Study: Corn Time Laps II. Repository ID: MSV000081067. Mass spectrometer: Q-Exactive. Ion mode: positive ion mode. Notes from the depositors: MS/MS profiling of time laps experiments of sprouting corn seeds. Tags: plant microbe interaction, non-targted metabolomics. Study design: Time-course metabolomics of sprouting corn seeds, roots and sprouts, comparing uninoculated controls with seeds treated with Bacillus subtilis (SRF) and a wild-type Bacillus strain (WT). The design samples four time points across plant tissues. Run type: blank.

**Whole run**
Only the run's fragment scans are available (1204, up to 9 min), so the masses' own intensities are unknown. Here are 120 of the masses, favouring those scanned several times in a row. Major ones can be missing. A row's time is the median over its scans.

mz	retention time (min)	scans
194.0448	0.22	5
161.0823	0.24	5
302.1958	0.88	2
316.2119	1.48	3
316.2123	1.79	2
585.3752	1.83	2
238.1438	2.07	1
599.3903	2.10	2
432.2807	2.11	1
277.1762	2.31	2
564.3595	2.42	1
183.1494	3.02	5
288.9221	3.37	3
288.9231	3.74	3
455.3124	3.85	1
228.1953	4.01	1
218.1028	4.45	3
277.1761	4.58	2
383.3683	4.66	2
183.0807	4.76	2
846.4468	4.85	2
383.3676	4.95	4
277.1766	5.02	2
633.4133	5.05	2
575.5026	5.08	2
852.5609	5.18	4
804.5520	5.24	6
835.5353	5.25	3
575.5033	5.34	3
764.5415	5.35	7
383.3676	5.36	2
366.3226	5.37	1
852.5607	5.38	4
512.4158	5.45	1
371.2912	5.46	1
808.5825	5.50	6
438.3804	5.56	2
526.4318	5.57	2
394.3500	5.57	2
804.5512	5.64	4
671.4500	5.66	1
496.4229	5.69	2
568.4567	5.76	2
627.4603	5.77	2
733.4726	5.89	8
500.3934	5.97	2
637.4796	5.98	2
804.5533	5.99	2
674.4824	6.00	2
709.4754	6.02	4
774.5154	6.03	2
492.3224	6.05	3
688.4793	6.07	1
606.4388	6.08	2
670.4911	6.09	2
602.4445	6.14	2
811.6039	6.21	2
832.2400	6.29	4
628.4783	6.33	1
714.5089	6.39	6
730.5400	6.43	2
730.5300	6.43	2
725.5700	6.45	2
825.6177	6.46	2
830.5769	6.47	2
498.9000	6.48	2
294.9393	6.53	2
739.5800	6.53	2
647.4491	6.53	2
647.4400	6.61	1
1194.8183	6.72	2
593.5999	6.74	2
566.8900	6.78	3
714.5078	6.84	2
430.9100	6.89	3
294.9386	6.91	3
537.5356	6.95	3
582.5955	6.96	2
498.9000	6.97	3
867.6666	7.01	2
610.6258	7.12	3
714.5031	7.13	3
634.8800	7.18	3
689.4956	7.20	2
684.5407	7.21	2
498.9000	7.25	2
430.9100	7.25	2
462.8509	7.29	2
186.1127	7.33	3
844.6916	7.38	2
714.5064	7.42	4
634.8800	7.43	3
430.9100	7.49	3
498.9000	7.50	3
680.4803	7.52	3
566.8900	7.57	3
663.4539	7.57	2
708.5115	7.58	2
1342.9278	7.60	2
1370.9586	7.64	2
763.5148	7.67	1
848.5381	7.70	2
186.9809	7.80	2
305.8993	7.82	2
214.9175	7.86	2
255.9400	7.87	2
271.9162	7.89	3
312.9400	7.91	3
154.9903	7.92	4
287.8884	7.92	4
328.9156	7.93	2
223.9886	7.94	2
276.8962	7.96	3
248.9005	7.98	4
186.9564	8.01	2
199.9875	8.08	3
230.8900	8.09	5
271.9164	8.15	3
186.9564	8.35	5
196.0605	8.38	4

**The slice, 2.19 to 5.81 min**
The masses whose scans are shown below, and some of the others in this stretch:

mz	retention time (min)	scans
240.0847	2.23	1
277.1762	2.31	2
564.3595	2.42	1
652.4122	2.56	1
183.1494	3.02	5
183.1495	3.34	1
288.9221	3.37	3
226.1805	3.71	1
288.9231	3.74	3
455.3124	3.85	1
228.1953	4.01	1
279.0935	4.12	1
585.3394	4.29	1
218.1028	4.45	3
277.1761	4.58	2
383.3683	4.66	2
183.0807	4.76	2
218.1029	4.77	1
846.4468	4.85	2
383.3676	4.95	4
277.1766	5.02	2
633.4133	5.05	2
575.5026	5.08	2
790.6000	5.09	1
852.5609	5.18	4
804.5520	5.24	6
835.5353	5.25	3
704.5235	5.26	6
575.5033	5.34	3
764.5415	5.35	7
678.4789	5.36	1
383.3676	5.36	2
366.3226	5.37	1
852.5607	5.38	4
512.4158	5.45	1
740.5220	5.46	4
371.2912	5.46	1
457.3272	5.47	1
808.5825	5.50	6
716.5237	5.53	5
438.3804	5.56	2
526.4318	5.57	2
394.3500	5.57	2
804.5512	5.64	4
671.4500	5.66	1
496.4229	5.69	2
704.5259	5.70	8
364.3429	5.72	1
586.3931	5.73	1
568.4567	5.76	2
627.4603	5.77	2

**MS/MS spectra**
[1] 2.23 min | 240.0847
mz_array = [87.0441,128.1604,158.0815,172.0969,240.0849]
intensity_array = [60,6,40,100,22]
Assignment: Tentative composition C9H15NNaO5+. This ion alone may not settle the call. Confidence 0.85.
Peak formulas, by exact mass: 240.0849: C9H15NNaO5+ precursor; 172.0969: C8H14NO3+; 158.0815: C7H12NO3+; 87.0441: C4H7O2+

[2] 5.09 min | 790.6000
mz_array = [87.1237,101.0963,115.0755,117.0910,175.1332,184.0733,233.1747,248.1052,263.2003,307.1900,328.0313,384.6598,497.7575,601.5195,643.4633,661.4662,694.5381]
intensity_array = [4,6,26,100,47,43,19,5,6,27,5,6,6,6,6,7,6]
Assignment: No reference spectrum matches. No confident formula. Fragments with one fitting formula: 117.0910 C6H13O2+, 115.0755 C6H11O2+, 101.0963 C6H13O+.

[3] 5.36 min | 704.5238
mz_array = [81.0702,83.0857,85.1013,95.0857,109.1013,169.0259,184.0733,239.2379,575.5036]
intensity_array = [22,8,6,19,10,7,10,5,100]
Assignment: Ion formula C38H75NO8P+; adduct and structure open. Confidence 1.00. Class: Glycerophospholipids.
Peak formulas, by exact mass: 575.5036: C37H67O4+; 239.2379: C16H31O+; 184.0733: C5H15NO4P+; 169.0259: C4H10O5P+; 109.1013: C8H13+; 95.0857: C7H11+; 85.1013: C6H13+; 83.0857: C6H11+; 81.0702: C6H9+

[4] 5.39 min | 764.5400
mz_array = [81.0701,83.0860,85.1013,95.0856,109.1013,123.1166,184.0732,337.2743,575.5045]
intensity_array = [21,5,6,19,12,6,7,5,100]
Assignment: Level 3: PG 34:2 | C40H75O10P | [M+NH4]+.
Peak formulas, by exact mass: 575.5045: C37H67O4+; 337.2743: C21H37O3+; 123.1166: C9H15+; 109.1013: C8H13+; 95.0856: C7H11+; 85.1013: C6H13+; 83.0860: C6H11+; 81.0701: C6H9+

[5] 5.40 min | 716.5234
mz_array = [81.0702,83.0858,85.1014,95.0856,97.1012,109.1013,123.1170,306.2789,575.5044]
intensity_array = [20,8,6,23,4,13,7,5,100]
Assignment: Lipid: PE 34:2 (C39H74NO8P, [M+H]+).
Peak formulas, by exact mass: 575.5044: C37H67O4+; 306.2789: C20H36NO+; 123.1170: C9H15+; 109.1013: C8H13+; 97.1012: C7H13+; 95.0856: C7H11+; 85.1014: C6H13+; 83.0858: C6H11+; 81.0702: C6H9+

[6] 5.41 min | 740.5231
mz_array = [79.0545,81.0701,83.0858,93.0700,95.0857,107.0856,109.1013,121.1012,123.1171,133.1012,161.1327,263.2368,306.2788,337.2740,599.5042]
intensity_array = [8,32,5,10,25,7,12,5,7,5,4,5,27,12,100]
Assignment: Lipid: PE 36:4 (C41H74NO8P, [M+H]+). Only the total of carbons and double bonds is known.
Peak formulas, by exact mass: 599.5042: C39H67O4+; 337.2740: C21H37O3+; 306.2788: C20H36NO+; 263.2368: C18H31O+; 161.1327: C12H17+; 133.1012: C10H13+; 123.1171: C9H15+; 121.1012: C9H13+; 109.1013: C8H13+; 107.0856: C8H11+; 95.0857: C7H11+; 93.0700: C7H9+; 83.0858: C6H11+; 81.0701: C6H9+; 79.0545: C6H7+

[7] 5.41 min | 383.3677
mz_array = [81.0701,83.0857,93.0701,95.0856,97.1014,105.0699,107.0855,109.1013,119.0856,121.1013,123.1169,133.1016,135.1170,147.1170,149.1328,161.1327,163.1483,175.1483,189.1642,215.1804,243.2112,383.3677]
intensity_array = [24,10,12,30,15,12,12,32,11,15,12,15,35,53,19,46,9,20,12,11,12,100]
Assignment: Ion formula C28H47+; adduct and structure open. Confidence 1.00.
Peak formulas, by exact mass: 383.3677: C28H47+ precursor; 243.2112: C18H27+; 215.1804: C16H23+; 189.1642: C14H21+; 175.1483: C13H19+; 163.1483: C12H19+; 161.1327: C12H17+; 149.1328: C11H17+; 147.1170: C11H15+; 135.1170: C10H15+; 133.1016: C10H13+; 123.1169: C9H15+; 121.1013: C9H13+; 119.0856: C9H11+; 109.1013: C8H13+; 107.0855: C8H11+; 105.0699: C8H9+; 97.1014: C7H13+; 95.0856: C7H11+; 93.0701: C7H9+; 83.0857: C6H11+; 81.0701: C6H9+
Structure candidates, most likely first: Campesterol, CC(C)C(C)CCC(C)C1CCC2C3CC=C4CC(O)CCC4(C)C3CCC12C as [M+H-H2O]+, p=26%; 6alpha-hydroxycampestanol, CC(C)C(C)CCC(C)C1CCC2C3CC(O)C4CC(O)CCC4(C)C3CCC12C as [M+H-2H2O]+, p=4%; not listed, p=70%

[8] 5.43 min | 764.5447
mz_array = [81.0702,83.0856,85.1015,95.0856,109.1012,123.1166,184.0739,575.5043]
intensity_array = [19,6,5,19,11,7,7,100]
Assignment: Fragments are those of a phosphatidylglycerol (or its isomer BMP). Mass fits PG 34:2, C40H75O10P, as [M+NH4]+.
Peak formulas, by exact mass: 575.5043: C37H67O4+; 123.1166: C9H15+; 109.1012: C8H13+; 95.0856: C7H11+; 85.1015: C6H13+; 83.0856: C6H11+; 81.0702: C6H9+

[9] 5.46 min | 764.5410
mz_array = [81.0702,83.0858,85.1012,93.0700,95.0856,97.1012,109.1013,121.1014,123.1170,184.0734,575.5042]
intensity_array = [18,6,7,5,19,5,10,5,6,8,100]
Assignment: Fragments are those of a phosphatidylglycerol (or its isomer BMP). Mass fits PG 34:2, C40H75O10P, as [M+NH4]+.
Peak formulas, by exact mass: 575.5042: C37H67O4+; 123.1170: C9H15+; 121.1014: C9H13+; 109.1013: C8H13+; 97.1012: C7H13+; 95.0856: C7H11+; 93.0700: C7H9+; 85.1012: C6H13+; 83.0858: C6H11+; 81.0702: C6H9+

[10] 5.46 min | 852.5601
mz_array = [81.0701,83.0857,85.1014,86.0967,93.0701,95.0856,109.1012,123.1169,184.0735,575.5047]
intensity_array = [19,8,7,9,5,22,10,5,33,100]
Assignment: Ion formula C43H83NO13P+; adduct and structure open. Confidence 0.99.
Peak formulas, by exact mass: 575.5047: C37H67O4+; 184.0735: C5H15NO4P+; 123.1169: C9H15+; 109.1012: C8H13+; 95.0856: C7H11+; 93.0701: C7H9+; 85.1014: C6H13+; 83.0857: C6H11+; 81.0701: C6H9+

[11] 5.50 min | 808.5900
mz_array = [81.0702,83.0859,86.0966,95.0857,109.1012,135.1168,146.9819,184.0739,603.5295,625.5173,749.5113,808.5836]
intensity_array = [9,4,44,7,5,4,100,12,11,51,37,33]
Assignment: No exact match. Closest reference: SM 36:2;O2 ([M+Na]+ 751.5724), shifted by +57.0215 (+C2H3NO). Likely C43H84N3O7P, observed as [M+Na]+. The scaffold is a hypothesis.
Peak formulas, by exact mass: 146.9819: C2H5NaO4P+; 95.0857: C7H11+; 86.0966: C5H12N+; 81.0702: C6H9+

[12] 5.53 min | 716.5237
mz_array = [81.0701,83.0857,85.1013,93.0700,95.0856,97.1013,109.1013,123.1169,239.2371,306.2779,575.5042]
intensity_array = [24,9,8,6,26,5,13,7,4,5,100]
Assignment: PE 34:2, C39H74NO8P, [M+H]+; phosphatidylethanolamine by its class-specific fragments.
Peak formulas, by exact mass: 575.5042: C37H67O4+; 239.2371: C16H31O+; 123.1169: C9H15+; 109.1013: C8H13+; 97.1013: C7H13+; 95.0856: C7H11+; 93.0700: C7H9+; 85.1013: C6H13+; 83.0857: C6H11+; 81.0701: C6H9+

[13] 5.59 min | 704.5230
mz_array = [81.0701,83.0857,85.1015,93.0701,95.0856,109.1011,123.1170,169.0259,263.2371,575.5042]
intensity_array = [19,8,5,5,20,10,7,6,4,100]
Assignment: Ion formula C38H75NO8P+; adduct and structure open. Confidence 1.00.
Peak formulas, by exact mass: 575.5042: C37H67O4+; 263.2371: C18H31O+; 169.0259: C4H10O5P+; 123.1170: C9H15+; 109.1011: C8H13+; 95.0856: C7H11+; 93.0701: C7H9+; 85.1015: C6H13+; 83.0857: C6H11+; 81.0701: C6H9+

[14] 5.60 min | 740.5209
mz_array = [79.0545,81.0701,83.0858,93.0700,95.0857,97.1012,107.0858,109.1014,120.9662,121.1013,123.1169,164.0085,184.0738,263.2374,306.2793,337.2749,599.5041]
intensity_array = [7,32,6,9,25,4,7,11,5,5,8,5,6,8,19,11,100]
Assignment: Ion formula C41H75NO8P+; adduct and structure open. Confidence 1.00. Class: Glycerophospholipids.
Peak formulas, by exact mass: 599.5041: C39H67O4+; 337.2749: C21H37O3+; 306.2793: C20H36NO+; 263.2374: C18H31O+; 184.0738: C5H15NO4P+; 123.1169: C9H15+; 121.1013: C9H13+; 109.1014: C8H13+; 107.0858: C8H11+; 97.1012: C7H13+; 95.0857: C7H11+; 93.0700: C7H9+; 83.0858: C6H11+; 81.0701: C6H9+; 79.0545: C6H7+

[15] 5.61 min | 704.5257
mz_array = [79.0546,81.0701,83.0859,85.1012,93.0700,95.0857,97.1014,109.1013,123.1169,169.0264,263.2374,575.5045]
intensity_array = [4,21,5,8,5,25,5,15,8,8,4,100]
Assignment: Ion formula C38H75NO8P+; adduct and structure open. Confidence 1.00. Class: Glycerophospholipids.
Peak formulas, by exact mass: 575.5045: C37H67O4+; 263.2374: C18H31O+; 169.0264: C4H10O5P+; 123.1169: C9H15+; 109.1013: C8H13+; 97.1014: C7H13+; 95.0857: C7H11+; 93.0700: C7H9+; 85.1012: C6H13+; 83.0859: C6H11+; 81.0701: C6H9+; 79.0546: C6H7+

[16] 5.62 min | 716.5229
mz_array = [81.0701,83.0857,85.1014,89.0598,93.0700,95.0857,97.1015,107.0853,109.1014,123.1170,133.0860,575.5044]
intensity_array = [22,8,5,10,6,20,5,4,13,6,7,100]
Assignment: [M+H]+ of PE 34:2, C39H74NO8P (rule-based lipid annotation).
Peak formulas, by exact mass: 575.5044: C37H67O4+; 123.1170: C9H15+; 109.1014: C8H13+; 107.0853: C8H11+; 97.1015: C7H13+; 95.0857: C7H11+; 93.0700: C7H9+; 85.1014: C6H13+; 83.0857: C6H11+; 81.0701: C6H9+

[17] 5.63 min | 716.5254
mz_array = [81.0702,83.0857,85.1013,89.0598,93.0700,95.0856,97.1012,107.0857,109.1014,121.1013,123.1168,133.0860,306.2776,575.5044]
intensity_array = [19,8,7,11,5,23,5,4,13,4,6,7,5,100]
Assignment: [M+H]+ of PE 34:2, C39H74NO8P (rule-based lipid annotation).
Peak formulas, by exact mass: 575.5044: C37H67O4+; 123.1168: C9H15+; 121.1013: C9H13+; 109.1014: C8H13+; 107.0857: C8H11+; 97.1012: C7H13+; 95.0856: C7H11+; 93.0700: C7H9+; 85.1013: C6H13+; 83.0857: C6H11+; 81.0702: C6H9+

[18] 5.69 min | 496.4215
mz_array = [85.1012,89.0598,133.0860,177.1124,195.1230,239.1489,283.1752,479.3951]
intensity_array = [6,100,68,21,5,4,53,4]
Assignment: C26H58NO7+; most likely C26H54O7 as [M+NH4]+. No structure assigned. Confidence 0.92. Class: Organooxygen compounds.
Peak formulas, by exact mass: 479.3951: C26H55O7+; 283.1752: C12H27O7+; 239.1489: C10H23O6+; 195.1230: C8H19O5+; 85.1012: C6H13+

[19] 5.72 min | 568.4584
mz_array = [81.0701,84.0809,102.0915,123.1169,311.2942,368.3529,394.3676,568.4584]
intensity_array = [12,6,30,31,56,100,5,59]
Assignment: Ion formula C33H62NO6+; adduct and structure open. Confidence 0.99. Class: Fatty Acyls.
Peak formulas, by exact mass: 568.4584: C33H62NO6+ precursor; 394.3676: C25H48NO2+; 368.3529: C23H46NO2+; 311.2942: C20H39O2+; 123.1169: C9H15+; 102.0915: C5H12NO+; 84.0809: C5H10N+; 81.0701: C6H9+

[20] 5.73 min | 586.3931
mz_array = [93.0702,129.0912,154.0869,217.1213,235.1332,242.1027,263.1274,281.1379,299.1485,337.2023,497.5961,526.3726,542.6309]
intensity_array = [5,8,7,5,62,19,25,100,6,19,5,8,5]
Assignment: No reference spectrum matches. Tentative formulas, best first: C31H56NO9+ 0.09. Fragments with one fitting formula: 154.0869 C8H12NO2+, 129.0912 C7H13O2+.

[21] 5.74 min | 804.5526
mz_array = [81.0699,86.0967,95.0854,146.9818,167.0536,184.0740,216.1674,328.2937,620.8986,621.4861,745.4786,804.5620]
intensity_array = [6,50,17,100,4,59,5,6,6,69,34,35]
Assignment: C44H80NNaO8P+; most likely C44H80NO8P as [M+Na]+. No structure assigned. Confidence 0.94. Class: Glycerophospholipids.
Peak formulas, by exact mass: 745.4786: C41H71NaO8P+; 146.9818: C2H5NaO4P+; 95.0854: C7H11+; 86.0967: C5H12N+; 81.0699: C6H9+

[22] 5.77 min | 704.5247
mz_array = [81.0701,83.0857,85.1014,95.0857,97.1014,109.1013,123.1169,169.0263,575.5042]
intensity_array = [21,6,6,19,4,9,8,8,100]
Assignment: Ion formula C38H75NO8P+; adduct and structure open. Confidence 1.00.
Peak formulas, by exact mass: 575.5042: C37H67O4+; 169.0263: C4H10O5P+; 123.1169: C9H15+; 109.1013: C8H13+; 97.1014: C7H13+; 95.0857: C7H11+; 85.1014: C6H13+; 83.0857: C6H11+; 81.0701: C6H9+

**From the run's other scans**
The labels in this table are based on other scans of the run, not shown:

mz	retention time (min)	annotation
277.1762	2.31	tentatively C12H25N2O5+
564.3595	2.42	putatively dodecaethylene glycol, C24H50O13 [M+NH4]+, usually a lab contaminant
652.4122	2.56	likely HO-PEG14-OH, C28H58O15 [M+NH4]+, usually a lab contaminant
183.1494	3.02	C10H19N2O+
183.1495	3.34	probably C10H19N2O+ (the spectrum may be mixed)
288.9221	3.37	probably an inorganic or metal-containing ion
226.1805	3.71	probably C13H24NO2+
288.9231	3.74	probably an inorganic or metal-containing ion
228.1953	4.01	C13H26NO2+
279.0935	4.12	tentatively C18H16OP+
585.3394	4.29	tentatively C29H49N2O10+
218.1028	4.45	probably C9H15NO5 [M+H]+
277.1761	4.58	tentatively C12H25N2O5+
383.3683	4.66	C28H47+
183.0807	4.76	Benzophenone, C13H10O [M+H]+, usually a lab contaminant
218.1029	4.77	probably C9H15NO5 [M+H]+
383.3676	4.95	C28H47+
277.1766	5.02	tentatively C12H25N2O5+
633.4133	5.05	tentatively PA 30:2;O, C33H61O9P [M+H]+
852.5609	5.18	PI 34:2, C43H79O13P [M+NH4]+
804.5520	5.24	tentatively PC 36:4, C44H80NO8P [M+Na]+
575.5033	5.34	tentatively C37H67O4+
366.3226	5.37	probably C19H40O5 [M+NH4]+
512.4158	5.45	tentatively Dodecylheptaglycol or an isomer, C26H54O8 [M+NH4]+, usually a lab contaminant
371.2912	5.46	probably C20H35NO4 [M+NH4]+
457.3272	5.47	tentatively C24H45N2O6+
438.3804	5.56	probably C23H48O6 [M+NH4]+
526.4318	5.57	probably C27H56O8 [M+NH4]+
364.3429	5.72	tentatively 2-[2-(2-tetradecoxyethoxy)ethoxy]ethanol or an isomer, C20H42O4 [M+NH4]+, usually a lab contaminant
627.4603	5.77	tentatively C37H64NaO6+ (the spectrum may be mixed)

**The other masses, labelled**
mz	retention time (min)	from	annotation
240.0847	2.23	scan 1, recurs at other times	tentatively C9H15NNaO5+ (perhaps background, or a peak's tail)
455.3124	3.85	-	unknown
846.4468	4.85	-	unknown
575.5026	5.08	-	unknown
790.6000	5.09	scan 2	unknown
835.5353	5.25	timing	probably [M+H]+ of the molecule that gives 852.5609 (PI 34:2)
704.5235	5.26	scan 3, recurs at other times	C38H75NO8P+ (perhaps background, or a peak's tail)
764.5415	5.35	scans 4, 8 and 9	PG 34:2 or its isomer BMP, C40H75O10P [M+NH4]+
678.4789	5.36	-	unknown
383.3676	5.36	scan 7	C28H47+
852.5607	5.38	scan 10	C43H83NO13P+
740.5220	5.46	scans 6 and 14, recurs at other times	PE 36:4, C41H74NO8P [M+H]+ (perhaps background, or a peak's tail)
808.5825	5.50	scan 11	probably C43H84N3O7P [M+Na]+
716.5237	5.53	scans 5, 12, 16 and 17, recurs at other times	PE 34:2, C39H74NO8P [M+H]+ (perhaps background, or a peak's tail)
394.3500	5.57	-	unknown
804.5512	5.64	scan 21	probably C44H80NO8P [M+Na]+
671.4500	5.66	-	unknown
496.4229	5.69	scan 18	probably C26H54O7 [M+NH4]+
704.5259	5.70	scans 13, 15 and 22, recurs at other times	C38H75NO8P+ (perhaps background, or a peak's tail)
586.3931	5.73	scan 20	unknown
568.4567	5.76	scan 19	C33H62NO6+

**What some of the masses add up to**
- At 5.18 min, 2 masses probably come from one molecule, PI 34:2 (C43H79O13P): 852.5609 [M+NH4]+ and 835.5353 [M+H]+.